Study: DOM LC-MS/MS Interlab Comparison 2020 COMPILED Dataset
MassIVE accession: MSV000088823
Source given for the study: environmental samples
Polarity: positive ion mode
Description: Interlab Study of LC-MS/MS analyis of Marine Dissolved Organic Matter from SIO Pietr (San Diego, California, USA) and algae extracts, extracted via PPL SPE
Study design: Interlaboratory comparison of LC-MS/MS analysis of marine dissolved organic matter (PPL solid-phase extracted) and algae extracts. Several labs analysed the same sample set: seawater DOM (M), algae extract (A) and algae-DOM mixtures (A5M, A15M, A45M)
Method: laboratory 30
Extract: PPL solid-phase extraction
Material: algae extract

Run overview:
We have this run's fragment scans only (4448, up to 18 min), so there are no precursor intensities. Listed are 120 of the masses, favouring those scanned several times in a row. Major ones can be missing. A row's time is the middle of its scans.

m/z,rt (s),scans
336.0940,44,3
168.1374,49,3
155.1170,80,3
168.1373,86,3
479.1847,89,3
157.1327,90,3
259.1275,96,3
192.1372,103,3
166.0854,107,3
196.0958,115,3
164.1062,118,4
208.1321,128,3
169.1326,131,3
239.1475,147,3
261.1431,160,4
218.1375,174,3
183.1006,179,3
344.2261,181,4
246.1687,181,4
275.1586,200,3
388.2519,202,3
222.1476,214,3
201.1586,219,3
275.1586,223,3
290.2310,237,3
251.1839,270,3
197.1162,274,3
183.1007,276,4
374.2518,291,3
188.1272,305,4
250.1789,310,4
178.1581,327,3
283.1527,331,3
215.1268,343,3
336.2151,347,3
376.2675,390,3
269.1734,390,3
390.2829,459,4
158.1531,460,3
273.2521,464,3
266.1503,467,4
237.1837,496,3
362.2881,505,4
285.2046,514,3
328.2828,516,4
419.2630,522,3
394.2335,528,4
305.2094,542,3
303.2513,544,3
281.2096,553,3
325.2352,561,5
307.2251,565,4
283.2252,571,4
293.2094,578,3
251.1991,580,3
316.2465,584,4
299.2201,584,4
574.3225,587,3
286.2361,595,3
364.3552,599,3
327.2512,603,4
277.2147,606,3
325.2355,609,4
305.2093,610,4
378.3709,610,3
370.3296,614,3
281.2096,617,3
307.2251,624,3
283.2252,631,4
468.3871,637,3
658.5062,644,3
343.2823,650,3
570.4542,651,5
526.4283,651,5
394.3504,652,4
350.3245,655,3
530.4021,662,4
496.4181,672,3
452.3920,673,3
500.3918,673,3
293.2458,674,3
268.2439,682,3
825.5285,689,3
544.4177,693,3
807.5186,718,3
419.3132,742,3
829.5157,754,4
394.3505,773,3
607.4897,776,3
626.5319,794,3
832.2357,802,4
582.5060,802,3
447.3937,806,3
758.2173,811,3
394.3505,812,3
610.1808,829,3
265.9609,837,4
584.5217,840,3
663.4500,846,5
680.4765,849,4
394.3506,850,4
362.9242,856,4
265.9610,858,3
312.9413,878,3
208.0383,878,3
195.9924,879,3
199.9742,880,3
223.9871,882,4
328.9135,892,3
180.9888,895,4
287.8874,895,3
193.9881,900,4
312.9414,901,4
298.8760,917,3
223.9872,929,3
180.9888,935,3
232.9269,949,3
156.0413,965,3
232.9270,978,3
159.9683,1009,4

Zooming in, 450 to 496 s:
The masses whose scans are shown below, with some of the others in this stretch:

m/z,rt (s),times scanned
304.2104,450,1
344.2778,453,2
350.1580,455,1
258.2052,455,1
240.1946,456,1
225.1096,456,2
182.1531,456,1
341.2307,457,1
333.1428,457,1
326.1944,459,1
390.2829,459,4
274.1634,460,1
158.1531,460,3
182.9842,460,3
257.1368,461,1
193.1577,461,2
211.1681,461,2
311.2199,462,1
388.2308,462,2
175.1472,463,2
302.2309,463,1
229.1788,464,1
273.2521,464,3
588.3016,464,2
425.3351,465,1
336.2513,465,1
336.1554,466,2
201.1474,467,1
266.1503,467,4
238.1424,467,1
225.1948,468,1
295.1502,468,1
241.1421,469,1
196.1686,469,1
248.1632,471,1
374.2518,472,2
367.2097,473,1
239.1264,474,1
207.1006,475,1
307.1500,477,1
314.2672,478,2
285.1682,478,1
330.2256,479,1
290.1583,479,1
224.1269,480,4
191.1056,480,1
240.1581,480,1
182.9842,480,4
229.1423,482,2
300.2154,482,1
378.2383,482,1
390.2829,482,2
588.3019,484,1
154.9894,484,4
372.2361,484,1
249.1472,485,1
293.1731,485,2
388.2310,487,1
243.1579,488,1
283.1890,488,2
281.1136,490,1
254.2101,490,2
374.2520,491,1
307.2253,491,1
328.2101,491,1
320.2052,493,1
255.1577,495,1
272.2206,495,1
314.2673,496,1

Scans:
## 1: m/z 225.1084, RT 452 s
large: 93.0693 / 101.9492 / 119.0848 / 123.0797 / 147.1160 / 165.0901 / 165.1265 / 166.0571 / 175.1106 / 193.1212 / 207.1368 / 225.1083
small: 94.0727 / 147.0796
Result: Ion formula probably C10H18NaO4+. A better scan would help confirm this.
Fragment ions:
  93.0693: C7H9+
  119.0848: C9H11+
  123.0797: C8H11O+
  147.0796: C10H11O+
  165.0901: C10H13O2+
  225.1083: C10H18NaO4+ precursor

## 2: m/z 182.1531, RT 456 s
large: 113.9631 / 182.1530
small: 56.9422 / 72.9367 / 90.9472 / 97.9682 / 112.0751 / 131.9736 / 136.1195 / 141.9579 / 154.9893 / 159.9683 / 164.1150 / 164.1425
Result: Ion formula probably C11H20NO+. Another ion of the same compound would help confirm this.

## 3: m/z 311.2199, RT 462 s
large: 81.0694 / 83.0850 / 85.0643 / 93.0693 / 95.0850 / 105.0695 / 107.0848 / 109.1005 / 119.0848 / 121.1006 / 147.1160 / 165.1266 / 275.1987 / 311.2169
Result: Neutral losses: 2 H2O to 275.1987. By mass alone: 165.1266 C11H17O+, 147.1160 C11H15+, 121.1006 C9H13+, 119.0848 C9H11+, 109.1005 C8H13+, 107.0848 C8H11+, 105.0695 C8H9+, 95.0850 C7H11+, 93.0693 C7H9+, 85.0643 C5H9O+, 83.0850 C6H11+, 81.0694 C6H9+. No formula scored well. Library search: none.

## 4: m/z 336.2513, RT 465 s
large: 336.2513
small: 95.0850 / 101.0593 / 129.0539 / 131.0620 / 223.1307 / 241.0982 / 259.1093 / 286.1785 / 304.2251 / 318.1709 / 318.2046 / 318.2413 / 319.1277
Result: Ion formula probably C20H34NO3+.

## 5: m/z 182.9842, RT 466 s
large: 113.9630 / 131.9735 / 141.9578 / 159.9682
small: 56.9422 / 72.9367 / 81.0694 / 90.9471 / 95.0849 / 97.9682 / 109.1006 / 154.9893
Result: Reads as inorganic or metal-containing ion.

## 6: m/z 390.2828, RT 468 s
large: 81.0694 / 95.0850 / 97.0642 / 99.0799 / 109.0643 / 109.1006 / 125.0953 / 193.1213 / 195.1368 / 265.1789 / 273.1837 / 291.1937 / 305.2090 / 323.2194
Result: Ion C20H40NO6+, likely [M+NH4]+ of C20H36O6; structure open.
Fragment ions:
  81.0694: C6H9+
  95.0850: C7H11+
  97.0642: C6H9O+
  99.0799: C6H11O+
  109.0643: C7H9O+
  109.1006: C8H13+
  125.0953: C8H13O+
  193.1213: C12H17O2+
  195.1368: C12H19O2+
  273.1837: C18H25O2+
  291.1937: C18H27O3+
  305.2090: C19H29O3+
  323.2194: C19H31O4+

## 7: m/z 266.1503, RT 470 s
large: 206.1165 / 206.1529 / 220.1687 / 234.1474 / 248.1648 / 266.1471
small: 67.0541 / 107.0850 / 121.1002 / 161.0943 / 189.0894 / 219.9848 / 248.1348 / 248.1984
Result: Composition C13H25KNO2+; not identified further. Another ion of the same compound would help confirm this.

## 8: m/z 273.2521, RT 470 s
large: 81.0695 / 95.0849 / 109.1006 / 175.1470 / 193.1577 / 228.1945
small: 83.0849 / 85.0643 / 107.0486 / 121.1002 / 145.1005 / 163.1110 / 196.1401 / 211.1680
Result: Neutral losses: C2H7N to 228.1945. By mass alone: 85.0643 C5H9O+, 83.0849 C6H11+. Tentative formulas, best first: C15H33N2O2+, score 0.17. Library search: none.

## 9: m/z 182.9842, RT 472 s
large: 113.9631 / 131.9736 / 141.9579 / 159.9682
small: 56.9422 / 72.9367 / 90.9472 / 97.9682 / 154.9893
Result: Reads as inorganic or metal-containing ion.

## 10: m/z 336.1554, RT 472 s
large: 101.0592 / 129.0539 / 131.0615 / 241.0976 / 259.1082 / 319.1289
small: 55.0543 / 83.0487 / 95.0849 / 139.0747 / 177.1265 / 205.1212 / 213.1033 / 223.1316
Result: Ion C15H27ClNO5+, likely [M+NH4]+ of C15H23ClO5; structure open.
Fragment ions:
  55.0543: C4H7+
  83.0487: C5H7O+
  95.0849: C7H11+
  101.0592: C5H9O2+
  129.0539: C6H9O3+
  131.0615: C7H12Cl+
  139.0747: C8H11O2+
  177.1265: C12H17O+
  205.1212: C13H17O2+
  213.1033: C12H18ClO+
  223.1316: C13H19O3+
  241.0976: C13H18ClO2+
  259.1082: C13H20ClO3+
  319.1289: C15H24ClO5+

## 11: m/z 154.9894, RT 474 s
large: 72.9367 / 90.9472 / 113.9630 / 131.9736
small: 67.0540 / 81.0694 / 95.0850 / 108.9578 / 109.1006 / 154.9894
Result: Reads as inorganic or metal-containing ion.

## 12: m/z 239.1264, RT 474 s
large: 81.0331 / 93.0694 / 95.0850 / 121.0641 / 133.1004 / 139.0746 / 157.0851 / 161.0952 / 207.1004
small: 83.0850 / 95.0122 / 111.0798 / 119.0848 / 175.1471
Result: Ion C13H19O4+, likely [M+H]+ of C13H18O4; structure open.
Fragment ions:
  81.0331: C5H5O+
  83.0850: C6H11+
  93.0694: C7H9+
  95.0122: C5H3O2+
  95.0850: C7H11+
  111.0798: C7H11O+
  119.0848: C9H11+
  121.0641: C8H9O+
  133.1004: C10H13+
  139.0746: C8H11O2+
  157.0851: C8H13O3+
  161.0952: C11H13O+
  207.1004: C12H15O3+
Structure candidates for C13H18O4 [M+H]+, most likely first:
  methyl 8-(furan-2-yl)-8-oxooctanoate, COC(=O)CCCCCCC(=O)c1ccco1 0.29
  other 0.71

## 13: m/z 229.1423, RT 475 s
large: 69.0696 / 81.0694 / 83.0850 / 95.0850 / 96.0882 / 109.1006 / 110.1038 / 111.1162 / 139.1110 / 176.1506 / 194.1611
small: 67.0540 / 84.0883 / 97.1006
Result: Ion C12H21O4+, likely [M+H]+ of C12H20O4; structure open.
Fragment ions:
  67.0540: C5H7+
  69.0696: C5H9+
  81.0694: C6H9+
  83.0850: C6H11+
  95.0850: C7H11+
  97.1006: C7H13+
  109.1006: C8H13+
  111.1162: C8H15+
  139.1110: C9H15O+

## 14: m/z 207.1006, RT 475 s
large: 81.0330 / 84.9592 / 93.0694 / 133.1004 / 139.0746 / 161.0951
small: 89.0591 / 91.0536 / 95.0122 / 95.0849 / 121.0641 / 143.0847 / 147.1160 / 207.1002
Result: Composition C12H15O3+; not identified further. May be an in-source fragment.
Fragment ions:
  81.0330: C5H5O+
  91.0536: C7H7+
  93.0694: C7H9+
  95.0122: C5H3O2+
  95.0849: C7H11+
  121.0641: C8H9O+
  133.1004: C10H13+
  139.0746: C8H11O2+
  143.0847: C11H11+
  161.0951: C11H13O+
  207.1002: C12H15O3+ precursor

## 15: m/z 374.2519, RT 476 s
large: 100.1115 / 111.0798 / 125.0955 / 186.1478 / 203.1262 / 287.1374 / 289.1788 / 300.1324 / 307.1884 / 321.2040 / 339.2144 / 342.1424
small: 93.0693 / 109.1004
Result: Composition C19H36NO6+; not identified further. A better scan would help confirm this.
Fragment ions:
  93.0693: C7H9+
  109.1004: C8H13+
  111.0798: C7H11O+
  125.0955: C8H13O+
  186.1478: C10H20NO2+
  203.1262: C10H19O4+
  289.1788: C18H25O3+
  307.1884: C18H27O4+
  321.2040: C19H29O4+
  339.2144: C19H31O5+

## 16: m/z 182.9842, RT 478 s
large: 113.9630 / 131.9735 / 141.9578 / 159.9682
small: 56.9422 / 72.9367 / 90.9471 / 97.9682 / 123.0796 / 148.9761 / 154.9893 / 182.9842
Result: Reads as inorganic or metal-containing ion.

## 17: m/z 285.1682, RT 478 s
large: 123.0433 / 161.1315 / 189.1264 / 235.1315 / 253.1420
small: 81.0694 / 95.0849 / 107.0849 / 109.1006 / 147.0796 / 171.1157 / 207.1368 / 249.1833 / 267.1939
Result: Ion C15H25O5+, likely [M+H]+ of C15H24O5; structure open.
Fragment ions:
  81.0694: C6H9+
  95.0849: C7H11+
  107.0849: C8H11+
  109.1006: C8H13+
  123.0433: C7H7O2+
  147.0796: C10H11O+
  161.1315: C12H17+
  171.1157: C13H15+
  189.1264: C13H17O+
  207.1368: C13H19O2+
  235.1315: C14H19O3+
  253.1420: C14H21O4+

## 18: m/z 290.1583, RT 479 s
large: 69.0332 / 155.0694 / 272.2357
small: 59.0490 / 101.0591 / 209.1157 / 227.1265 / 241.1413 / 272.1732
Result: Ion C13H24NO6+, likely [M+NH4]+ of C13H20O6; structure open.
Fragment ions:
  69.0332: C4H5O+
  101.0591: C5H9O2+
  155.0694: C8H11O3+
  209.1157: C12H17O3+
  227.1265: C12H19O4+

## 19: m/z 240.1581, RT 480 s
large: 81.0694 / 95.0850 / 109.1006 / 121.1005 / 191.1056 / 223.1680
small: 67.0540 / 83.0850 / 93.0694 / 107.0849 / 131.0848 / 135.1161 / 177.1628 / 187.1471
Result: Ion C13H22NO3+, likely [M+NH4]+ of C13H18O3; structure open.
Fragment ions:
  67.0540: C5H7+
  81.0694: C6H9+
  83.0850: C6H11+
  93.0694: C7H9+
  95.0850: C7H11+
  107.0849: C8H11+
  109.1006: C8H13+
  121.1005: C9H13+
  131.0848: C10H11+
  135.1161: C10H15+
  191.1056: C12H15O2+

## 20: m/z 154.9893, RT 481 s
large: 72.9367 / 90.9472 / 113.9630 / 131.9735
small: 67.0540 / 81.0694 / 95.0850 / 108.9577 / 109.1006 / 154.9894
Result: Reads as inorganic or metal-containing ion.

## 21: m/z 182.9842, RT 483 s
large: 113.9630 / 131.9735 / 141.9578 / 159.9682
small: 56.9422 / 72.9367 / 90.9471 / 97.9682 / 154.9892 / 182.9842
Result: Reads as inorganic or metal-containing ion.

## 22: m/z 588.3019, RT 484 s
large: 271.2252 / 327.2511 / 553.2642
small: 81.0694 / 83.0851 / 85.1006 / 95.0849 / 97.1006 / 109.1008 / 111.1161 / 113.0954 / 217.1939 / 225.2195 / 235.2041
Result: Ion formula probably C25H50NO12S+. Another ion of the same compound would help confirm this.
Fragment ions:
  81.0694: C6H9+
  83.0851: C6H11+
  85.1006: C6H13+
  95.0849: C7H11+
  97.1006: C7H13+
  109.1008: C8H13+
  111.1161: C8H15+
  113.0954: C7H13O+
  217.1939: C16H25+
  225.2195: C15H29O+
  235.2041: C16H27O+
  271.2252: C16H31O3+
  327.2511: C19H35O4+
  553.2642: C25H45O11S+

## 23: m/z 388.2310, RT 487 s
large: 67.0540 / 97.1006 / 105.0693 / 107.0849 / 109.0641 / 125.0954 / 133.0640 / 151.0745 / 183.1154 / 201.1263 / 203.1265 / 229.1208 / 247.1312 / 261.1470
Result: Ion C19H34NO7+, likely [M+NH4]+ of C19H30O7; structure open.
Fragment ions:
  67.0540: C5H7+
  97.1006: C7H13+
  105.0693: C8H9+
  107.0849: C8H11+
  109.0641: C7H9O+
  125.0954: C8H13O+
  133.0640: C9H9O+
  151.0745: C9H11O2+
  183.1154: C14H15+
  201.1263: C14H17O+
  203.1265: C10H19O4+
  261.1470: C16H21O3+

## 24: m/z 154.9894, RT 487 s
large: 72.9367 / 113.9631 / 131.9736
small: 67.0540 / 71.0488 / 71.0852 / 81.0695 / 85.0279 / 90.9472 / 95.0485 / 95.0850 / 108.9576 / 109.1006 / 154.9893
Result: Reads as inorganic or metal-containing ion.

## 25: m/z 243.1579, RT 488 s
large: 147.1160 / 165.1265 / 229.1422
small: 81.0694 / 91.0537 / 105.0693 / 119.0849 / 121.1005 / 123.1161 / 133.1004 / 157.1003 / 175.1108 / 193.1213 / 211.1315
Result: A weak lead: FA 12:2;O2 methyl ester, C13H22O4, [M+H]+.
Fragment ions:
  81.0694: C6H9+
  91.0537: C7H7+
  105.0693: C8H9+
  119.0849: C9H11+
  121.1005: C9H13+
  123.1161: C9H15+
  133.1004: C10H13+
  147.1160: C11H15+
  157.1003: C12H13+
  165.1265: C11H17O+
  175.1108: C12H15O+
  193.1213: C12H17O2+
  211.1315: C12H19O3+
  229.1422: C12H21O4+

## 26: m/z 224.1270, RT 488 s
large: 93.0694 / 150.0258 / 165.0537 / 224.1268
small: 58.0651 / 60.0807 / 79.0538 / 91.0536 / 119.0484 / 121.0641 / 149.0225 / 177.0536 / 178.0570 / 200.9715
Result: Ion formula probably C12H18NO3+.
Fragment ions:
  58.0651: C3H8N+
  60.0807: C3H10N+
  79.0538: C6H7+
  91.0536: C7H7+
  93.0694: C7H9+
  119.0484: C8H7O+
  121.0641: C8H9O+
  165.0537: C9H9O3+
  224.1268: C12H18NO3+ precursor

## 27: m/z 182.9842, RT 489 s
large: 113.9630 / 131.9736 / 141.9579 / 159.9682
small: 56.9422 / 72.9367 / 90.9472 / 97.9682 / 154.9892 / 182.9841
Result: Reads as inorganic or metal-containing ion.

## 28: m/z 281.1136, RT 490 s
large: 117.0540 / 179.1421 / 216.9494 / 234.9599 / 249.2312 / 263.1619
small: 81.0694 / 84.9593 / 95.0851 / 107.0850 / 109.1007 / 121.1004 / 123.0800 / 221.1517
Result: Comes out with scan 25, and together they fit one molecule, C13H22O4, as [M+H]+ there and [M+K]+ here. Going by this scan only: By mass alone: 123.0800 C8H11O+, 121.1004 C9H13+, 117.0540 C5H9O3+, 109.1007 C8H13+, 107.0850 C8H11+, 95.0851 C7H11+, 81.0694 C6H9+. No formula scored well. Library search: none.

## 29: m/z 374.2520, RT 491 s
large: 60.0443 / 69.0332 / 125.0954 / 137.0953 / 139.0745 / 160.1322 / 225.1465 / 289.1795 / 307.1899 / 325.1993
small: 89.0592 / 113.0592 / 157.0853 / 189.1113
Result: Ion formula probably C19H36NO6+.
Fragment ions:
  69.0332: C4H5O+
  89.0592: C4H9O2+
  113.0592: C6H9O2+
  125.0954: C8H13O+
  137.0953: C9H13O+
  139.0745: C8H11O2+
  157.0853: C8H13O3+
  160.1322: C8H18NO2+
  189.1113: C9H17O4+
  225.1465: C13H21O3+
  325.1993: C18H29O5+

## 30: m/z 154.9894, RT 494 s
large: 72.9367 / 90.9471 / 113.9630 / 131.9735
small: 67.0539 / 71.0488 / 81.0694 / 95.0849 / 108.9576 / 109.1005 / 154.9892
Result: Reads as inorganic or metal-containing ion.

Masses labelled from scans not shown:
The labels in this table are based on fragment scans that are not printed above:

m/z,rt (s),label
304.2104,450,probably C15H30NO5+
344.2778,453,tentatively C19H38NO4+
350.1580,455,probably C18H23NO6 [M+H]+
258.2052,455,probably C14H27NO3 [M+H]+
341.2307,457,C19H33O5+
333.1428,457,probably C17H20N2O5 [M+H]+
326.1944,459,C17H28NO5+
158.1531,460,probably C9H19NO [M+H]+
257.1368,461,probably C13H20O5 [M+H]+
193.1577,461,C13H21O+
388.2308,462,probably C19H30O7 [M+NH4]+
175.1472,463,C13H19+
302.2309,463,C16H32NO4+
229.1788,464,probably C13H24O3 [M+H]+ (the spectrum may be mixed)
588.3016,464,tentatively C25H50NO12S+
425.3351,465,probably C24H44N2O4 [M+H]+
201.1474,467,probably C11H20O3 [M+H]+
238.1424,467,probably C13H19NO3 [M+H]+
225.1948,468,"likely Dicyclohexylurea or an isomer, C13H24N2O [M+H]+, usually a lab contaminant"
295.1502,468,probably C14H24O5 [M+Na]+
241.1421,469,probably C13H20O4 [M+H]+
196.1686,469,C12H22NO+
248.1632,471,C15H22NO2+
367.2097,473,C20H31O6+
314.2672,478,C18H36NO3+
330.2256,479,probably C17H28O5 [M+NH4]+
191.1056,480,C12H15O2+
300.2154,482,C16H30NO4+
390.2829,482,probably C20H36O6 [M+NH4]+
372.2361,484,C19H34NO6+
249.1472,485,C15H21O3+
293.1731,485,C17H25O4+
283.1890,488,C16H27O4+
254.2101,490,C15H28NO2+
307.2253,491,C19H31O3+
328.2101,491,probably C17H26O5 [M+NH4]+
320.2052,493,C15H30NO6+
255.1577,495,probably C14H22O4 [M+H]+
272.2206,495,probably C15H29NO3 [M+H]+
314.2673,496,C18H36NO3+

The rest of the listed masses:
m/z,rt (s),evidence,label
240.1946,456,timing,probably [M+H-H2O]+ of the molecule that gives 258.2052 (C14H27NO3)
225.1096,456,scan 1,tentatively C10H18NaO4+
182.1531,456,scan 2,tentatively C11H20NO+
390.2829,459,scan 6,probably C20H36O6 [M+NH4]+
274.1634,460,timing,probably [M+NH4]+ of the molecule that gives 257.1368 (C13H20O5)
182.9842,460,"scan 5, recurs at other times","probably an inorganic or metal-containing ion (perhaps background, or a peak's tail)"
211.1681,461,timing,probably [M+H-H2O]+ of the molecule that gives 229.1788 (C13H24O3)
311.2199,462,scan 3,unlabelled
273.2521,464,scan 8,unlabelled
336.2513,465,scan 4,tentatively C20H34NO3+
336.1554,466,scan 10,probably C15H23ClO5 [M+NH4]+
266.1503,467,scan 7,probably C13H25KNO2+
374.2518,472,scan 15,probably C19H36NO6+
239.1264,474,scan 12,probably C13H18O4 [M+H]+
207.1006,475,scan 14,C12H15O3+
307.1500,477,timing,probably [M+Na]+ of the molecule that gives 285.1682 (C15H24O5)
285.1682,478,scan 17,probably C15H24O5 [M+H]+
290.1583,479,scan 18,probably C13H20O6 [M+NH4]+
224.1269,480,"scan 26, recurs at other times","tentatively C12H18NO3+ (perhaps background, or a peak's tail)"
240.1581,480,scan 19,probably C13H18O3 [M+NH4]+
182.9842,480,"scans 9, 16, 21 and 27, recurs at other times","probably an inorganic or metal-containing ion (perhaps background, or a peak's tail)"
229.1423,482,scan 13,probably C12H20O4 [M+H]+
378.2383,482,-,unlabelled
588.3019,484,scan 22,tentatively C25H50NO12S+
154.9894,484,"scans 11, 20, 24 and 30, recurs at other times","probably an inorganic or metal-containing ion (perhaps background, or a peak's tail)"
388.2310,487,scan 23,probably C19H30O7 [M+NH4]+
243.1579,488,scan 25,"tentatively FA 12:2;O2 methyl ester, C13H22O4 [M+H]+"
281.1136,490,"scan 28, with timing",probably [M+K]+ of the molecule that gives 243.1579 (tentatively FA 12:2;O2 methyl ester)
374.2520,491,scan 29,tentatively C19H36NO6+

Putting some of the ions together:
- At 455 s, 2 masses probably come from one molecule, C14H27NO3: 258.2052 [M+H]+ and 240.1946 [M+H-H2O]+.
- At 461 s, 2 masses probably come from one molecule, C13H20O5: 257.1368 [M+H]+ and 274.1634 [M+NH4]+.
- At 464 s, 2 masses probably come from one molecule, C13H24O3: 229.1788 [M+H]+ and 211.1681 [M+H-H2O]+.
- At 478 s, 2 masses probably come from one molecule, C15H24O5: 285.1682 [M+H]+ and 307.1500 [M+Na]+.
- At 488 s, 2 masses probably come from one molecule, tentatively FA 12:2;O2 methyl ester (C13H22O4): 243.1579 [M+H]+ and 281.1136 [M+K]+.